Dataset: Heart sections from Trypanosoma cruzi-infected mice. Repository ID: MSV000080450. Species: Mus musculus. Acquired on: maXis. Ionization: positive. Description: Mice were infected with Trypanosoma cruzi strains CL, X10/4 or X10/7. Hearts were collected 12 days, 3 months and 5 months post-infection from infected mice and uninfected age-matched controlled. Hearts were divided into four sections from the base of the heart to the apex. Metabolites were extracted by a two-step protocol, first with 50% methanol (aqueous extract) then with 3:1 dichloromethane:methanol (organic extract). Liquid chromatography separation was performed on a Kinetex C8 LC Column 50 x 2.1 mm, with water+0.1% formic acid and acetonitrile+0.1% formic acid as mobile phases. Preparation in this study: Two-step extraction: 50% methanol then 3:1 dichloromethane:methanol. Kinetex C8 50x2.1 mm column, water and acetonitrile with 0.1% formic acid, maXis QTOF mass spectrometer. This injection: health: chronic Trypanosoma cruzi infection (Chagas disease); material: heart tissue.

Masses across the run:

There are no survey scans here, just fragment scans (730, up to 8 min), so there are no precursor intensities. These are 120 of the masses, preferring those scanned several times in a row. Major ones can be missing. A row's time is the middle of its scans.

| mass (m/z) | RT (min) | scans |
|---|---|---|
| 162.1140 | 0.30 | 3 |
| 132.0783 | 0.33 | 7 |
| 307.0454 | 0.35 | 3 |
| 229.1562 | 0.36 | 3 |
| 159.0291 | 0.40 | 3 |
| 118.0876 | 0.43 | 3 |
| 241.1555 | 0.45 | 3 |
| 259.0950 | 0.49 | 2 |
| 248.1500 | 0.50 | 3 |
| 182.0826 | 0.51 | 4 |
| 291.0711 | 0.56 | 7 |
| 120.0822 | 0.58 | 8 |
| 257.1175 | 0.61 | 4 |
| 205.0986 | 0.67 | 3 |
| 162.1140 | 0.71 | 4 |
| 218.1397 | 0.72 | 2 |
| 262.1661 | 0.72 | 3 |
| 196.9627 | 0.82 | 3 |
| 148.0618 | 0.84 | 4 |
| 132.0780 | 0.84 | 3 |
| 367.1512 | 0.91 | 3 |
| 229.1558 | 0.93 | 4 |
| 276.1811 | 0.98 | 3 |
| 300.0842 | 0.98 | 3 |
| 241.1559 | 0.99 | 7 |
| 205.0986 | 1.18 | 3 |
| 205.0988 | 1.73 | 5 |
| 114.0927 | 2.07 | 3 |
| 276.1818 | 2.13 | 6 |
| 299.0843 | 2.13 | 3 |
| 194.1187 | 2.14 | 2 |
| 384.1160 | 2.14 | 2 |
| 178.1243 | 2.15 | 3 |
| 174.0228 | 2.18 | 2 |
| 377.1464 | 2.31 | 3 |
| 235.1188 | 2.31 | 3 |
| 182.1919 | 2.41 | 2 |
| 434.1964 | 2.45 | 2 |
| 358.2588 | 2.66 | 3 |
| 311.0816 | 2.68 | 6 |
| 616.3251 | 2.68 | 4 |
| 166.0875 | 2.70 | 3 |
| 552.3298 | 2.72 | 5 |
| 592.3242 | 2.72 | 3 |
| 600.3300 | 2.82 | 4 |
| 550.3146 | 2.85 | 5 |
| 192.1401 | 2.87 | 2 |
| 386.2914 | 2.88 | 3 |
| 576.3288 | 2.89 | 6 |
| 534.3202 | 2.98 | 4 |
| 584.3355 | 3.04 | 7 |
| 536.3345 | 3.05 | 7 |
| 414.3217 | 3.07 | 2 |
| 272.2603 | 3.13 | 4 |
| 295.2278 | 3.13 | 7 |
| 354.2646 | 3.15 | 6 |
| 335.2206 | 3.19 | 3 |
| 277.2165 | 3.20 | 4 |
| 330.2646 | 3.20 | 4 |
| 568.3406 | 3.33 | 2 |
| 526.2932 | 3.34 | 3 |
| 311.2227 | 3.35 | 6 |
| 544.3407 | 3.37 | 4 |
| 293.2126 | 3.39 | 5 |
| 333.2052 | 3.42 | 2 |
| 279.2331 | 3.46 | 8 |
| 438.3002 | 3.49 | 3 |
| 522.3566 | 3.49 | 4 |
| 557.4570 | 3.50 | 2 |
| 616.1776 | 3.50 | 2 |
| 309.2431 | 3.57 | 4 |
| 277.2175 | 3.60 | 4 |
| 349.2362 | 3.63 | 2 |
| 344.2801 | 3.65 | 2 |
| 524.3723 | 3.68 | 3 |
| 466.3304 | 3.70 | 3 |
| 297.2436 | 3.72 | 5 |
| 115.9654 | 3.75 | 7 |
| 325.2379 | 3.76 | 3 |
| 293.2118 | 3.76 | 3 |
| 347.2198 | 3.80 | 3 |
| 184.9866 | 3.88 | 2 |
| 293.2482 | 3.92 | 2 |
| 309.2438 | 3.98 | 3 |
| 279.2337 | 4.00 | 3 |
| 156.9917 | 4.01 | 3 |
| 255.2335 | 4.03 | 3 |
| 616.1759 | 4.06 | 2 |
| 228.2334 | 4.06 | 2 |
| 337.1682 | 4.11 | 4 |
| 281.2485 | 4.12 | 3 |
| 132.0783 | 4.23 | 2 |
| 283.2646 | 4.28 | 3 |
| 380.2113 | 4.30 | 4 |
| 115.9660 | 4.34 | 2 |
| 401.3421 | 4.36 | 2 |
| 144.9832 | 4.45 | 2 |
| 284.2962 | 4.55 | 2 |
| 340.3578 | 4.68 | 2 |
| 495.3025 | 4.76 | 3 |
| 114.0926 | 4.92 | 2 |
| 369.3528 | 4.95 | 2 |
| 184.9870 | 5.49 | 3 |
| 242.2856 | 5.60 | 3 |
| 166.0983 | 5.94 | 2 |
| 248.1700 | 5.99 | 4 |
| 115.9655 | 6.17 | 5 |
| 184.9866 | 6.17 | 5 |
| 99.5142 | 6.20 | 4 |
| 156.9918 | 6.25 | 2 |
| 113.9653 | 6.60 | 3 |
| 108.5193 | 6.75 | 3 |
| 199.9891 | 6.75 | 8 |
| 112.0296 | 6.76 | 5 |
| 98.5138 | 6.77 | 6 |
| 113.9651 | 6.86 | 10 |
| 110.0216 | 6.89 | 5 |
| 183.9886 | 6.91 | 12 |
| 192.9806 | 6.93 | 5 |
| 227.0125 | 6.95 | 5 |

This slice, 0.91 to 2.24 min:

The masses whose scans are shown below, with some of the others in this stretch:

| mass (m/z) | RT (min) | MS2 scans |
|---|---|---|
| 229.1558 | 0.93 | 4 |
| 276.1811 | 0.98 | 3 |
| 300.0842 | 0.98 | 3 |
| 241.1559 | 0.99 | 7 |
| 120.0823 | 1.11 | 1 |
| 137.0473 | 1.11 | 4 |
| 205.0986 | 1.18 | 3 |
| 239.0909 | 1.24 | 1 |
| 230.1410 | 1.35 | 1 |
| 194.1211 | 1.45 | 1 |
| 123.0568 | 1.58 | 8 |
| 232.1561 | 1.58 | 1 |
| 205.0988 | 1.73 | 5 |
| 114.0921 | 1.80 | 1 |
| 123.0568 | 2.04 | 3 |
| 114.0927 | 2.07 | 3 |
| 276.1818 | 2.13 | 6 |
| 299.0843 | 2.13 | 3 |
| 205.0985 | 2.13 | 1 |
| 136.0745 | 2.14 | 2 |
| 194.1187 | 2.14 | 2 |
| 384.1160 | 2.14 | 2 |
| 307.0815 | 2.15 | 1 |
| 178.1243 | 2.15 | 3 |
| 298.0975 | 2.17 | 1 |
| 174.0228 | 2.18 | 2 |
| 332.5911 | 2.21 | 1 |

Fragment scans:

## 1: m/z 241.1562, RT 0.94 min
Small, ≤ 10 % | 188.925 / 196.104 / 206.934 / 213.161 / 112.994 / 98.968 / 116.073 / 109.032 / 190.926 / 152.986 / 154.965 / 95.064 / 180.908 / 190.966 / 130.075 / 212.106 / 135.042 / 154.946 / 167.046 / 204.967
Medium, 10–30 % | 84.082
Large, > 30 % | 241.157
Best ion formula, uncertain: C12H21N2O3+. A better scan would help confirm this.

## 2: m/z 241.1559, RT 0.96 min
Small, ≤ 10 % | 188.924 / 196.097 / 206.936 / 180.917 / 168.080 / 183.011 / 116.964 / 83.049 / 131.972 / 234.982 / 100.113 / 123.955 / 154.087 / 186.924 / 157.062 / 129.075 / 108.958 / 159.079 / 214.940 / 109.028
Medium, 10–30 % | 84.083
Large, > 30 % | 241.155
Best ion formula, uncertain: C12H21N2O3+. A better scan would help confirm this.

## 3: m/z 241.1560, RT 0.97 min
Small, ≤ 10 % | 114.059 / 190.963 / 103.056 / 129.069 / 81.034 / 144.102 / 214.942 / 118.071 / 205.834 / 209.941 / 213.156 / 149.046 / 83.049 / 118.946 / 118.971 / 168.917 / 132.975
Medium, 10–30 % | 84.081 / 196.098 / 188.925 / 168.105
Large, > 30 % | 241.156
Best ion formula, uncertain: C12H21N2O3+. A better scan would help confirm this.

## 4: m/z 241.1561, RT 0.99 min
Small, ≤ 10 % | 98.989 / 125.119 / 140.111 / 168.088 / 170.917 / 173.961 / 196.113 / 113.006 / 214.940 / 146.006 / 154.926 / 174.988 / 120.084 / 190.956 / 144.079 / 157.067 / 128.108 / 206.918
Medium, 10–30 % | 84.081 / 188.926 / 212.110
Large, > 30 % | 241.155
Best ion formula, uncertain: C12H21N2O3+. A better scan would help confirm this.

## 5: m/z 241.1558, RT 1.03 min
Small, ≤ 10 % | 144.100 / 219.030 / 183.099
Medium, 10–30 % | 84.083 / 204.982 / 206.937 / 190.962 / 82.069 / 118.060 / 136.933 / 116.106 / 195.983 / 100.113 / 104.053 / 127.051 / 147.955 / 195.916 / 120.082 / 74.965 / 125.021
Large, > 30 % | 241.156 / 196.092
Best ion formula, uncertain: C12H21N2O3+. A better scan would help confirm this.

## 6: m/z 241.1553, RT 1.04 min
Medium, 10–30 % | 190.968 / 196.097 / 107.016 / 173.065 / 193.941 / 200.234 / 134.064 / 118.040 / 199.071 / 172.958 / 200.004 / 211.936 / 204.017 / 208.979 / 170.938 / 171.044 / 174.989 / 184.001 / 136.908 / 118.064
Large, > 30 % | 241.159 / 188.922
Best ion formula, uncertain: C12H21N2O3+. A better scan would help confirm this. Some main peaks are unassigned, so the spectrum may be mixed.

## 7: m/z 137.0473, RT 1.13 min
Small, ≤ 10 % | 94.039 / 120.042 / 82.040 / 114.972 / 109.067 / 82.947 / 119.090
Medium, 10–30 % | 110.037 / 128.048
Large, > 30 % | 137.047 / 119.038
C5H5N4O+; most likely C5H4N4O as [M+H]+. No structure assigned. (p = 0.85).
Structure candidates for C5H4N4O [M+H]+, most likely first:
- Allopurinol, Oc1ncnc2n[nH]cc12 (0.10)
- Hypoxanthine, Oc1ncnc2nc[nH]c12 (0.10)
- none of these (0.80)
Peak formulas, by exact mass:
- 82.040 C3H4N3+ loss of C2HNO
- 110.037 C4H4N3O+ loss of HCN
- 119.038 C5H3N4+ loss of H2O
- 137.047 C5H5N4O+ (precursor)

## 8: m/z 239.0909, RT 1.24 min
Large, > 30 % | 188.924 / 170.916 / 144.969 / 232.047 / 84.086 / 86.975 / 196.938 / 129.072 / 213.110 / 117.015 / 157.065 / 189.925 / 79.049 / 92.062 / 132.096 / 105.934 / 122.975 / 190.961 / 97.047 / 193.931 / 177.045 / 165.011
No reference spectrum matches. No formula scored well.

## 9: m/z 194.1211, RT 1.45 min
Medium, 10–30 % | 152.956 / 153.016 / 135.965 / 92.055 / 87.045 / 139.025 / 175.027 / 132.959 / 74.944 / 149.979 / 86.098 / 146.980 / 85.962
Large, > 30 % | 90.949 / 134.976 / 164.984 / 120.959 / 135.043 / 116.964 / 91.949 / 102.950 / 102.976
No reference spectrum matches. No formula scored well. Fragments with one fitting formula: 87.045 C4H7O2+, 86.098 C5H12N+.

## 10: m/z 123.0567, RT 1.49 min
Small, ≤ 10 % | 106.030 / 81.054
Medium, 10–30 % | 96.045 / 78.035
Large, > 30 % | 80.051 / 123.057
[M+H]+ of C6H6N2O, probably Nicotinamide, NC(=O)c1cccnc1. A better scan would help confirm this. (p = 0.81).
Structure candidates for C6H6N2O [M+H]+, most likely first:
- Nicotinamide, NC(=O)c1cccnc1 (0.81)
- none of these (0.19)
Peak formulas, by exact mass:
- 78.035 C5H4N+ loss of CH3NO
- 80.051 C5H6N+ loss of HNCO
- 96.045 C5H6NO+ loss of HCN
- 123.057 C6H7N2O+ (precursor)

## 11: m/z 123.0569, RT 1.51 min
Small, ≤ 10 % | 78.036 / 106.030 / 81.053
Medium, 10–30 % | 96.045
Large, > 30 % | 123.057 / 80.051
[M+H]+ of C6H6N2O, probably Nicotinamide, NC(=O)c1cccnc1. (p = 0.78). Likely class: Pyridines and derivatives. A better scan would help confirm this.
Structure candidates for C6H6N2O [M+H]+, most likely first:
- Nicotinamide, NC(=O)c1cccnc1 (0.78)
- none of these (0.22)
Peak formulas, by exact mass:
- 78.036 C5H4N+ loss of CH3NO
- 80.051 C5H6N+ loss of HNCO
- 96.045 C5H6NO+ loss of HCN
- 106.030 C6H4NO+ loss of NH3
- 123.057 C6H7N2O+ (precursor)

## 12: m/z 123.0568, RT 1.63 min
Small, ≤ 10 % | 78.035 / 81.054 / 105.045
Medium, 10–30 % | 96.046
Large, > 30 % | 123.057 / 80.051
[M+H]+ of C6H6N2O, probably Nicotinamide, NC(=O)c1cccnc1. A better scan would help confirm this. (p = 0.78).
Structure candidates for C6H6N2O [M+H]+, most likely first:
- Nicotinamide, NC(=O)c1cccnc1 (0.78)
- none of these (0.22)
Peak formulas, by exact mass:
- 78.035 C5H4N+ loss of CH3NO
- 80.051 C5H6N+ loss of HNCO
- 96.046 C5H6NO+ loss of HCN
- 123.057 C6H7N2O+ (precursor)

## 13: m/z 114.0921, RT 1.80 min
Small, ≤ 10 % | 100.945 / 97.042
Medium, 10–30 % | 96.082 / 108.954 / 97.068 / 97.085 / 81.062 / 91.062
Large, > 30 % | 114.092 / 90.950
Ion formula C6H12NO+; adduct and structure open. A better scan would help confirm this.

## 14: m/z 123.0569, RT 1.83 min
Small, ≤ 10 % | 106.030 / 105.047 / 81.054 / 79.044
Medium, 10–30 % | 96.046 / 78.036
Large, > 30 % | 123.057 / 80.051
[M+H]+ of C6H6N2O, probably Nicotinamide, NC(=O)c1cccnc1. A better scan would help confirm this. (p = 0.78).
Structure candidates for C6H6N2O [M+H]+, most likely first:
- Nicotinamide, NC(=O)c1cccnc1 (0.78)
- none of these (0.22)
Peak formulas, by exact mass:
- 78.036 C5H4N+ loss of CH3NO
- 80.051 C5H6N+ loss of HNCO
- 96.046 C5H6NO+ loss of HCN
- 123.057 C6H7N2O+ (precursor)

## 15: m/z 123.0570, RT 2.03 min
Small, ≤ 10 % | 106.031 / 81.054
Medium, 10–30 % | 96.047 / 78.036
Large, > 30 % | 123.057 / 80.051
[M+H]+ of C6H6N2O, probably Nicotinamide, NC(=O)c1cccnc1. (p = 0.77). Likely class: Pyridines and derivatives. A better scan would help confirm this.
Structure candidates for C6H6N2O [M+H]+, most likely first:
- Nicotinamide, NC(=O)c1cccnc1 (0.77)
- none of these (0.23)
Peak formulas, by exact mass:
- 78.036 C5H4N+ loss of CH3NO
- 80.051 C5H6N+ loss of HNCO
- 96.047 C5H6NO+ loss of HCN
- 106.031 C6H4NO+ loss of NH3
- 123.057 C6H7N2O+ (precursor)

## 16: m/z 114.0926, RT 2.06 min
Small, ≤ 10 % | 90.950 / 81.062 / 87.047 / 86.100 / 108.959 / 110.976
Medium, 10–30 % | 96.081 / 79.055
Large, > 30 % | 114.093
Ion formula C6H12NO+; adduct and structure open. A better scan would help confirm this.

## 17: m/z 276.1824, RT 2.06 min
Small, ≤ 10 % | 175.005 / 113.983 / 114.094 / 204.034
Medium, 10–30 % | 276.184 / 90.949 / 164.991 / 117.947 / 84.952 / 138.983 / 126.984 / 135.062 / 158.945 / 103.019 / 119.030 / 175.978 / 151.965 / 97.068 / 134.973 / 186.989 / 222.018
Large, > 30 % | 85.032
Best ion formula, uncertain: C13H26NO5+. A better scan would help confirm this. Some main peaks are unassigned, so the spectrum may be mixed.

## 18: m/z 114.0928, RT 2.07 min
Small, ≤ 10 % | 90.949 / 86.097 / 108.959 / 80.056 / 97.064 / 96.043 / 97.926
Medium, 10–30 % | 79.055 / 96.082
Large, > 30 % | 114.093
Tentatively Caprolactam, OC1=NCCCCC1 (C6H11NO, [M+H]+). A better scan would help confirm this. (p = 0.63).
Structure candidates for C6H11NO [M+H]+, most likely first:
- Caprolactam, OC1=NCCCCC1 (0.63)
- Cyclohexanone oxime, ON=C1CCCCC1 (0.03)
- none of these (0.34)
Peak formulas, by exact mass:
- 79.055 C6H7+ loss of H2O + NH3
- 86.097 C5H12N+ loss of CO
- 96.082 C6H10N+ loss of H2O
- 97.064 C6H9O+ loss of NH3
- 114.093 C6H12NO+ (precursor)

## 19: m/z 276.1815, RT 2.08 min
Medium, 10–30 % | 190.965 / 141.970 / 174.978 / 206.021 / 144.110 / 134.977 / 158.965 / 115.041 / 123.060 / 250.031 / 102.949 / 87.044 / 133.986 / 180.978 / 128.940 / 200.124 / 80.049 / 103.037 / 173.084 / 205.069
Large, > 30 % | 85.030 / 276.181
Best ion formula, uncertain: C13H26NO5+. A better scan would help confirm this. Some main peaks are unassigned, so the spectrum may be mixed.

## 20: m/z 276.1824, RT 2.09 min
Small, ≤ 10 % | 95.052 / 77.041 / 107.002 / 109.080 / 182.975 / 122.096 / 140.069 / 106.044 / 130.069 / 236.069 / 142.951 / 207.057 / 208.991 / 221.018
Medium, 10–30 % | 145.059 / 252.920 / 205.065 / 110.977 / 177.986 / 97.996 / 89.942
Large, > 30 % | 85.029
Best ion formula, uncertain: C13H26NO5+. A better scan would help confirm this. (p = 0.85).
Peak formulas, by exact mass:
- 77.041 C6H5+
- 85.029 C4H5O2+ loss of C9H21NO3
- 95.052 C6H7O+
- 122.096 C8H12N+

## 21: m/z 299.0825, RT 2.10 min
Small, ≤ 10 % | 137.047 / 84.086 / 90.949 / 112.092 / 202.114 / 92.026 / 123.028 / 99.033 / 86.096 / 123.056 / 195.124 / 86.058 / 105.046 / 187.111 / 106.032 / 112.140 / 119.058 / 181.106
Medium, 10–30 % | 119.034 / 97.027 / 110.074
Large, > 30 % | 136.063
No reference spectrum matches. Tentative formulas, best first: C11H15N4O4S+, score 0.23.

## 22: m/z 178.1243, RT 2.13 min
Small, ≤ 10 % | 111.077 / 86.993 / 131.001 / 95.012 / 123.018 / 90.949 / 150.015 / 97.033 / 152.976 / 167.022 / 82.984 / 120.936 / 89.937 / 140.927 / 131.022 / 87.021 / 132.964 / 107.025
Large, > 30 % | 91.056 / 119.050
Ion formula C11H16NO+; adduct and structure open. A better scan would help confirm this. (p = 0.98).
Structure candidates for C11H16NO [M]+, most likely first:
- trimethyl(phenacyl)azanium, C[N+](C)(C)CC(=O)c1ccccc1 (0.17)
- (2-formylphenyl)methyl-trimethylazanium, C[N+](C)(C)Cc1ccccc1C=O (0.04)
- [(E)-2-(4-hydroxyphenyl)ethenyl]-trimethylazanium, C[N+](C)(C)C=Cc1ccc(O)cc1 (0.04)
- none of these (0.75)
Peak formulas, by exact mass:
- 91.056 C7H7+ loss of C4H9NO
- 119.050 C8H7O+ loss of C3H9N

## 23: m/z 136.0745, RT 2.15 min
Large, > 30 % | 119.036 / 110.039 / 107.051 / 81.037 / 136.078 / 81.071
Comes out with scan 18, and the two masses fit one molecule, C6H11NO, as [M+H]+ there and [M+Na]+ here. The ion is then C6H11NNaO+.

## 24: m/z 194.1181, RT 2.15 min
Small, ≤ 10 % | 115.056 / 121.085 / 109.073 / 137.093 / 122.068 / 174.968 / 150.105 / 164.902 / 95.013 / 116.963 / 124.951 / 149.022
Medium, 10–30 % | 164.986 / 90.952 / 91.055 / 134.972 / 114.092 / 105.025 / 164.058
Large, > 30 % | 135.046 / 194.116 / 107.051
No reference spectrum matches. Tentative formulas, best first: C11H16NO2+, score 0.18. Mass differences fit C3H9N to 135.046.

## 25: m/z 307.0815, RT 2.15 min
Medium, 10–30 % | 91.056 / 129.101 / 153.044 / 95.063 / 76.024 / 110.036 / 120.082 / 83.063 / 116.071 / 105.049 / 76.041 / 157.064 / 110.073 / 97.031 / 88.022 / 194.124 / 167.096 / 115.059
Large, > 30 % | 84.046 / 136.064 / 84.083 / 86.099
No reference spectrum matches. No formula scored well. Fragments with one fitting formula: 116.071 C5H10NO2+, 86.099 C5H12N+, 84.083 C5H10N+, 83.063 C4H7N2+, 76.041 C2H6NO2+. Often a marker: 86.099 (leucine or isoleucine immonium), 84.083 (lysine or pipecolate immonium); isomers are possible.

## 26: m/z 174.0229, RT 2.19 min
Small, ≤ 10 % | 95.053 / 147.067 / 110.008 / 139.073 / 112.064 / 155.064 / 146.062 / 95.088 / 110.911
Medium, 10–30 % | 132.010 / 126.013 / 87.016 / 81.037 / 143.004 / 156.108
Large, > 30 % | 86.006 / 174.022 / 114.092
Best ion formula, uncertain: C6H8NO3S+. A better scan would help confirm this. (p = 0.78).
Peak formulas, by exact mass:
- 86.006 C3H4NS+ loss of C3H4O3
- 110.008 C5H4NS+ loss of CH2O2 + H2O
- 174.022 C6H8NO3S+ (precursor)

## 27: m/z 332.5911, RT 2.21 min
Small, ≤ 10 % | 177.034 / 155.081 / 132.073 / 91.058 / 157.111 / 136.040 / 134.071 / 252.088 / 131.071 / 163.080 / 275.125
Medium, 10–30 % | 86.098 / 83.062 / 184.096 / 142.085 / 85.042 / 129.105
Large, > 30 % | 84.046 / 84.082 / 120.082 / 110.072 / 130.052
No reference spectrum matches. No formula scored well. Fragments with one fitting formula: 86.098 C5H12N+, 85.042 C3H5N2O+, 84.082 C5H10N+, 83.062 C4H7N2+. Often a marker: 86.098 (leucine or isoleucine immonium), 84.082 (lysine or pipecolate immonium); isomers are possible.

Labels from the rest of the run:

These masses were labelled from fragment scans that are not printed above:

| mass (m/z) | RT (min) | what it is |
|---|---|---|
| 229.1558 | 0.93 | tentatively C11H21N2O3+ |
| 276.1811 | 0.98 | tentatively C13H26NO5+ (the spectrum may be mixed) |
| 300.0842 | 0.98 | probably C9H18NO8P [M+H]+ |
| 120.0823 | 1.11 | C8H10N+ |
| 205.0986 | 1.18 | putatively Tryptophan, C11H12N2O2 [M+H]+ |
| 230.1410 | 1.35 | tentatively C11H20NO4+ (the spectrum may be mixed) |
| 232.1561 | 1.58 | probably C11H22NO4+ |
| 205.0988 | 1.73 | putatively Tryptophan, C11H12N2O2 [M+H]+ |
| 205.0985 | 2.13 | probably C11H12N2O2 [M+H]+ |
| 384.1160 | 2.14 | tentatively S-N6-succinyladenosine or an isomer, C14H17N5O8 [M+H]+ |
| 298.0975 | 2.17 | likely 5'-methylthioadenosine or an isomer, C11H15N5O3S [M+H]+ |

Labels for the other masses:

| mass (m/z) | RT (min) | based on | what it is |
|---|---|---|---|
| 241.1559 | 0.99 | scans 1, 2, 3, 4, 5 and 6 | tentatively C12H21N2O3+ |
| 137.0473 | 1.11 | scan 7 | probably C5H4N4O [M+H]+ |
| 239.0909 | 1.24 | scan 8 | unknown |
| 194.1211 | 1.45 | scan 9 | unknown |
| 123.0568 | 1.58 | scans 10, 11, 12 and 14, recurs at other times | likely Nicotinamide, C6H6N2O [M+H]+ (perhaps background, or a peak's tail) |
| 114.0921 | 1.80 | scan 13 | probably C6H12NO+ |
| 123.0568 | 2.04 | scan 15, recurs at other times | likely Nicotinamide, C6H6N2O [M+H]+ (perhaps background, or a peak's tail) |
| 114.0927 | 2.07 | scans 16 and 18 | tentatively Caprolactam, C6H11NO [M+H]+, usually a lab contaminant |
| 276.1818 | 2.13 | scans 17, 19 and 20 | tentatively C13H26NO5+ (the spectrum may be mixed) |
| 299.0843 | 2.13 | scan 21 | unknown |
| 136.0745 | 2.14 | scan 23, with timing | probably [M+Na]+ of the molecule that gives 114.0927 (tentatively Caprolactam), usually a lab contaminant |
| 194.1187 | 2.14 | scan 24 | unknown |
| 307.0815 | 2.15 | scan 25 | unknown |
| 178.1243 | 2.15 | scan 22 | probably C11H16NO+ |
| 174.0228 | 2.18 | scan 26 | tentatively C6H8NO3S+ |
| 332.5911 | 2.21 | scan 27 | unknown |

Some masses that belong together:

- At 2.07 min, 2 masses probably come from one molecule, tentatively Caprolactam (C6H11NO), usually a lab contaminant: 114.0927 [M+H]+ and 136.0745 [M+Na]+.